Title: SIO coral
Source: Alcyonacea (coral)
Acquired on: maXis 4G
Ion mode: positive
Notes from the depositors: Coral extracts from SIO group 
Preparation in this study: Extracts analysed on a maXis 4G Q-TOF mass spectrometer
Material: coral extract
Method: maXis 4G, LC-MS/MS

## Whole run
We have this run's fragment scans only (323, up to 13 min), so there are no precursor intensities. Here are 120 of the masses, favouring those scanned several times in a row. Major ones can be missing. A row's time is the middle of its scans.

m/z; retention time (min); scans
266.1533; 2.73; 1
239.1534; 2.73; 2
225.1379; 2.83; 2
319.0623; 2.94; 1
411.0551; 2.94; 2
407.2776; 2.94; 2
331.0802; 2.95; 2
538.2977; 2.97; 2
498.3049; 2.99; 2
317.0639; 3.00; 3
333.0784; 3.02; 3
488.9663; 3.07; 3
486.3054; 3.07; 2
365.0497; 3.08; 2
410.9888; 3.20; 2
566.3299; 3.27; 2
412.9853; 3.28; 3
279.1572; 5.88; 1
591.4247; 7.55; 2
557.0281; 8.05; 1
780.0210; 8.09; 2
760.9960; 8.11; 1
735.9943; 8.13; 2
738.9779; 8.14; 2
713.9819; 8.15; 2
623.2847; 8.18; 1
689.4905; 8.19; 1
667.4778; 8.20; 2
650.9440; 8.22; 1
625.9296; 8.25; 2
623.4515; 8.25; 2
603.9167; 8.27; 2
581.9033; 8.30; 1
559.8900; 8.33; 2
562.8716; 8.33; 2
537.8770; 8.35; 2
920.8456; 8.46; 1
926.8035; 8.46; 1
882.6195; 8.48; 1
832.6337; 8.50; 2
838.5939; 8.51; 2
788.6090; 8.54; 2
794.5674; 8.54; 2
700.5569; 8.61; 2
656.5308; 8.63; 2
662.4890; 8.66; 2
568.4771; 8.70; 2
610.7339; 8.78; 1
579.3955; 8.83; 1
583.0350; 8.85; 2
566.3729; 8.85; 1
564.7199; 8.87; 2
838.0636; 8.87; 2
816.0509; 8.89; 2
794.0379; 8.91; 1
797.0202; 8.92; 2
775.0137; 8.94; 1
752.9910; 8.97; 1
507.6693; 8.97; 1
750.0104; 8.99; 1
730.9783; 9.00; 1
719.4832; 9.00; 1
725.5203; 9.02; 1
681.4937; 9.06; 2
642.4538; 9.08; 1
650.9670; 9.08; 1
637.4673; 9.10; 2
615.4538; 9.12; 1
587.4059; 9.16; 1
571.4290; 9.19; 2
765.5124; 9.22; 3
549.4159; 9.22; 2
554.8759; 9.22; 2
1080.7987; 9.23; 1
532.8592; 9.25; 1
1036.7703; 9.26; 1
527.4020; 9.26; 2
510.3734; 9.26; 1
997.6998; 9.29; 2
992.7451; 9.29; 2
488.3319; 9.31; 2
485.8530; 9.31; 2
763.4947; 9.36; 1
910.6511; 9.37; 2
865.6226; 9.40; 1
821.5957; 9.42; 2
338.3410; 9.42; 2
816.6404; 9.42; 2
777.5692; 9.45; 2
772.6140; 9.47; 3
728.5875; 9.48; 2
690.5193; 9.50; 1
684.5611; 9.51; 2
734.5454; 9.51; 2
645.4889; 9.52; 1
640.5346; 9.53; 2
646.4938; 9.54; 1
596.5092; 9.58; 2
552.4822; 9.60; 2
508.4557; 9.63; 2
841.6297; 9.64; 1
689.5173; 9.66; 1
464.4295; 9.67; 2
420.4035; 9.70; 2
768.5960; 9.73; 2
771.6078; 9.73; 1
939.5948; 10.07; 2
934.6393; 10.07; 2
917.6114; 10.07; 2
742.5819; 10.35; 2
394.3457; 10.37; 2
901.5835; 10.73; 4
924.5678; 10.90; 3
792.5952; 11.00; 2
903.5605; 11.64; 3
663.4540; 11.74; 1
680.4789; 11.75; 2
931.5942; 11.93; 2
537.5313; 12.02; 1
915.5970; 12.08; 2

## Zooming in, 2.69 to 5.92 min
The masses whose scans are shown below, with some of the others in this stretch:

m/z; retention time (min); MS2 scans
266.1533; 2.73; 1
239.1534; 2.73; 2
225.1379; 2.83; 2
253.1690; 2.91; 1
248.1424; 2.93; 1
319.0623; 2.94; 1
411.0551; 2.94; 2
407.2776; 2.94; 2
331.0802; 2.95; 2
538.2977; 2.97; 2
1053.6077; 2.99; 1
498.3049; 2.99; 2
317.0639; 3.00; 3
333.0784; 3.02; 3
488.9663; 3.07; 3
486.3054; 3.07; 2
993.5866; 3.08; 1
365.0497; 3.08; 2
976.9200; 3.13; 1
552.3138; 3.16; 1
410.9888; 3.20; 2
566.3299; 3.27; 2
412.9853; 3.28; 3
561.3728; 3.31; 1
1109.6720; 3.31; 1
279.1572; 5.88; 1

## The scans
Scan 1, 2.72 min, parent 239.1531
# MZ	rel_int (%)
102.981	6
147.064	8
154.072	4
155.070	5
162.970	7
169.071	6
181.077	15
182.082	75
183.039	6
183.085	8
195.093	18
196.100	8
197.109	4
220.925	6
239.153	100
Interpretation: Tentative composition C16H19N2+. The call may need more than this one scan.

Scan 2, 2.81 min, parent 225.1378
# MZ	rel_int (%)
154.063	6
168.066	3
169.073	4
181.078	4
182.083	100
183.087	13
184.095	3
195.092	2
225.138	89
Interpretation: Tentative composition C15H17N2+. This ion alone may not settle the call. Estimated probability 0.69.
Annotated peaks: m/z 182.083 C12H10N2+• | m/z 225.138 C15H17N2+ (precursor)

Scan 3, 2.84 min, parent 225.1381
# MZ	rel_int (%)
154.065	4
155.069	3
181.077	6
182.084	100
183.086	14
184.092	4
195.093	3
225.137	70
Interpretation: Tentative composition C15H17N2+. This ion alone may not settle the call. Estimated probability 0.78.
Annotated peaks: m/z 154.065 C11H8N+ | m/z 182.084 C12H10N2+• | m/z 225.137 C15H17N2+ (precursor)

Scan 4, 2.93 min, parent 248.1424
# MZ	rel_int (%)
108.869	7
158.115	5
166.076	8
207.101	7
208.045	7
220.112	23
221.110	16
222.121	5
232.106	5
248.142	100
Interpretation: Tentative composition C18H18N+. This ion alone may not settle the call.

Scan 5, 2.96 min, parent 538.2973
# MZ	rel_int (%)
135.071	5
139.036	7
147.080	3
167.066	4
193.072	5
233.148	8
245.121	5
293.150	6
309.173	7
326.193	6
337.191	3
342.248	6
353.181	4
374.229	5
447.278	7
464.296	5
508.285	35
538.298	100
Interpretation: Losses from the precursor: CH2O to 508.285, C2H2O3 to 464.296.

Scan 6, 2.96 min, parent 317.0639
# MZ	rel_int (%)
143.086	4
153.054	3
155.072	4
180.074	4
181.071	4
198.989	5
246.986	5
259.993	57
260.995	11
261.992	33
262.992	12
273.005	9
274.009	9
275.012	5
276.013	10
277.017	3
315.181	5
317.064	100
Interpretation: C16H18BrN2+; most likely C16H17BrN2 as [M+H]+. No structure assigned.

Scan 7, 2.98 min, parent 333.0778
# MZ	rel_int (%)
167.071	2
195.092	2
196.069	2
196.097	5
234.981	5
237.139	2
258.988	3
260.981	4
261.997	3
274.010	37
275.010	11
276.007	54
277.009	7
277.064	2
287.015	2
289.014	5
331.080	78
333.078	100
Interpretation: Likely metal adduct ion. Estimated probability 0.51.

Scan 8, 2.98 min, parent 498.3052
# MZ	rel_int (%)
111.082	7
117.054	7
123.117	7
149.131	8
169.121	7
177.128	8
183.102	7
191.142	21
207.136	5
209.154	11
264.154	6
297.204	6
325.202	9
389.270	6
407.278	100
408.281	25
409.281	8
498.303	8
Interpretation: By mass alone: 149.131 C11H17+, 123.117 C9H15+, 117.054 C5H9O3+.

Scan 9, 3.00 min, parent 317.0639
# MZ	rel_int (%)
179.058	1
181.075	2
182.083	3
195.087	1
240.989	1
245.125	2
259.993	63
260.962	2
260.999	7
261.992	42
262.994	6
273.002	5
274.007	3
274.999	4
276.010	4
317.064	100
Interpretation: C16H18BrN2+; most likely C16H17BrN2 as [M+H]+. No structure assigned. A better scan would help confirm this. Estimated probability 0.75.
Annotated peaks: m/z 259.993 C12H9BrN2+• | m/z 273.002 C13H10BrN2+ | m/z 317.064 C16H18BrN2+ (precursor)

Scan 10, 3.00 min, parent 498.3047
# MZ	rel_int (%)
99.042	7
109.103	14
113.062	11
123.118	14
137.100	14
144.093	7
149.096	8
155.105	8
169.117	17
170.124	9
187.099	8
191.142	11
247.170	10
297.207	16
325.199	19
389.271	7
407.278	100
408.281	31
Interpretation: Tentative composition C26H44NO8+. Estimated probability 0.60.
Annotated peaks: m/z 149.096 C10H13O+ | m/z 155.105 C9H15O2+ | m/z 191.142 C13H19O+ | m/z 247.170 C16H23O2+ | m/z 325.199 C18H29O5+ | m/z 407.278 C24H39O5+

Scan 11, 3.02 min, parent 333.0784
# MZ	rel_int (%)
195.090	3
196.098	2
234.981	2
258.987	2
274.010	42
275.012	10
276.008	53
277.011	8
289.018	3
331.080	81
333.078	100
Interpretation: Likely metal adduct ion. Estimated probability 0.51.

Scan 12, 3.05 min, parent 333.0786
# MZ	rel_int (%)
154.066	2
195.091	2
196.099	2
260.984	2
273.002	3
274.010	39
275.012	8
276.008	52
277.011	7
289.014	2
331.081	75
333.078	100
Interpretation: Likely metal adduct ion. Estimated probability 0.51.

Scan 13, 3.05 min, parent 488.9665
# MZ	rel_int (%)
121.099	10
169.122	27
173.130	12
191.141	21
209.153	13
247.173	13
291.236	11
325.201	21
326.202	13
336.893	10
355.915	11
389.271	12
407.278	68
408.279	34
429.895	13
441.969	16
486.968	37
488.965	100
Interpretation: By mass alone: 169.122 C10H17O2+.

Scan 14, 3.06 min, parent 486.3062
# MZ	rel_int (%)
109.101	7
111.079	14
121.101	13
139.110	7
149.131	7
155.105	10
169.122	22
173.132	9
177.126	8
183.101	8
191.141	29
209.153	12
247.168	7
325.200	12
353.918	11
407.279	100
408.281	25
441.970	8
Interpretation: By mass alone: 173.132 C13H17+, 169.122 C10H17O2+, 149.131 C11H17+, 121.101 C9H13+, 109.101 C8H13+.

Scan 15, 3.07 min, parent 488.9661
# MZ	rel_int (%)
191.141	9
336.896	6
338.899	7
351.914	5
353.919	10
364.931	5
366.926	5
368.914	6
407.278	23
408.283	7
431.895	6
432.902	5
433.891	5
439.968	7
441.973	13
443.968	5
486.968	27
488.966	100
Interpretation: Losses from the precursor: C4H8 to 432.902.

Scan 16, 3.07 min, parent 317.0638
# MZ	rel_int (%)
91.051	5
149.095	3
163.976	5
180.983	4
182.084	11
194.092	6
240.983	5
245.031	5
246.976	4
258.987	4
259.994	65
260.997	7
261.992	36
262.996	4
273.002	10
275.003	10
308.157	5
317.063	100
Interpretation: C16H18BrN2+; most likely C16H17BrN2 as [M+H]+. No structure assigned. A better scan would help confirm this. Estimated probability 0.75.
Annotated peaks: m/z 182.084 C12H10N2+• | m/z 259.994 C12H9BrN2+• | m/z 273.002 C13H10BrN2+ | m/z 317.063 C16H18BrN2+ (precursor)

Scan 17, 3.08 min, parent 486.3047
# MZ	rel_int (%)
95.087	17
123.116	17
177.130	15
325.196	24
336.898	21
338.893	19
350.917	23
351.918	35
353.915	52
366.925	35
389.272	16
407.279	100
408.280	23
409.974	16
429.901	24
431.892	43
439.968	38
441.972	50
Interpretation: Tentative composition C25H44NO8+. Much of the strong signal is not assigned to this ion.

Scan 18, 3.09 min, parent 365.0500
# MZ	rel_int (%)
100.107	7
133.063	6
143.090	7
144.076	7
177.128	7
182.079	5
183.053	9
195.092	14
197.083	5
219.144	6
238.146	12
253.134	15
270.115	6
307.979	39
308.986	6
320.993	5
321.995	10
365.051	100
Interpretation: Losses from the precursor: C4H8 to 308.986. By mass alone: 144.076 C5H10N3O2+.

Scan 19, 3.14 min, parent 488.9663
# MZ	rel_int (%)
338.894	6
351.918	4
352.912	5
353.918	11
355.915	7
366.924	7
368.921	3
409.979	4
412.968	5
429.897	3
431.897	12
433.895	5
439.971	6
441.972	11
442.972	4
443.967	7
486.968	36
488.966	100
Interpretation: Likely inorganic or metal-containing ion. Estimated probability 0.65.

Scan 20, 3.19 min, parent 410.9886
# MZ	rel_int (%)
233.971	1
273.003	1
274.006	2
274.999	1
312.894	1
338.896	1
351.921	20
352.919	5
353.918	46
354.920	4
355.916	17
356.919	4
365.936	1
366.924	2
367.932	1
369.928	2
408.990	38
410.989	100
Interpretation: Likely inorganic or metal-containing ion. Estimated probability 0.80.

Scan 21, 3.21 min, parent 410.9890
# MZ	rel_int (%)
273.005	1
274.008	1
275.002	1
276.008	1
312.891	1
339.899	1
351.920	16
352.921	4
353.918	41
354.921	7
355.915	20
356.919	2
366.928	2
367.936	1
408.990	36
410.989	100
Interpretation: Likely inorganic or metal-containing ion. Estimated probability 0.80.

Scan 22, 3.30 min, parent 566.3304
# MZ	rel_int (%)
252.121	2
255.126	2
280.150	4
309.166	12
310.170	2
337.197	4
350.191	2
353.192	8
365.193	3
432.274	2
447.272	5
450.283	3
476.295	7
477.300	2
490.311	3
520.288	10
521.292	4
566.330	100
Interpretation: Losses from the precursor: C2H6O to 520.288.

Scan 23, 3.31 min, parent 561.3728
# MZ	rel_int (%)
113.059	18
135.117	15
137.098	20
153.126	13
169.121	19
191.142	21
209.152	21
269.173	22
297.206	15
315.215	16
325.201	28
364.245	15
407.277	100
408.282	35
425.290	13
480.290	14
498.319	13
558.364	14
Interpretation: No annotation.

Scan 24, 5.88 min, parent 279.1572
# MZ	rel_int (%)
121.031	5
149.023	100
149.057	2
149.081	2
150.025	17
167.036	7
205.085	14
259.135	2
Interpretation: C16H23O4+; most likely C16H22O4 as [M+H]+. No structure assigned. Estimated probability 1.00. Class: Benzene and substituted derivatives.
Structure candidates for C16H22O4 [M+H]+, most likely first: Dibutyl phthalate, CCCCOC(=O)c1ccccc1C(=O)OCCCC, p=0.12 | something else, p=0.88
Annotated peaks: m/z 149.023 C8H5O3+ | m/z 205.085 C12H13O3+

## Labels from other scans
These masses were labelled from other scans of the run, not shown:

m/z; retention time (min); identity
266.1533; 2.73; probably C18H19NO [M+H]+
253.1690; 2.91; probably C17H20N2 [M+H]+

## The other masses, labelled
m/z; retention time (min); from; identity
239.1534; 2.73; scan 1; tentatively C16H19N2+
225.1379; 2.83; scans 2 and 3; tentatively C15H17N2+
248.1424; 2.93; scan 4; tentatively C18H18N+
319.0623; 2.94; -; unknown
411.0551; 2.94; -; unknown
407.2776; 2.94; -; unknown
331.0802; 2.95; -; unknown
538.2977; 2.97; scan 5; unknown
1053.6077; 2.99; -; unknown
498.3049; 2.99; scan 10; tentatively C26H44NO8+
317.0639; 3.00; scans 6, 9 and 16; probably C16H17BrN2 [M+H]+
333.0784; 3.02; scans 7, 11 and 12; probably a metal adduct ion
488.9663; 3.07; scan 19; probably an inorganic or metal-containing ion
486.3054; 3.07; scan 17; tentatively C25H44NO8+ (the spectrum may be mixed)
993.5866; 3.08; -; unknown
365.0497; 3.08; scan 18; unknown
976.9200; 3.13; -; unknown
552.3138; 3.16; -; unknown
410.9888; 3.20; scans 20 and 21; probably an inorganic or metal-containing ion
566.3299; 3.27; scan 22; unknown
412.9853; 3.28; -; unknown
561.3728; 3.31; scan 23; unknown
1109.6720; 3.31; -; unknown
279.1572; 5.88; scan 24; probably C16H22O4 [M+H]+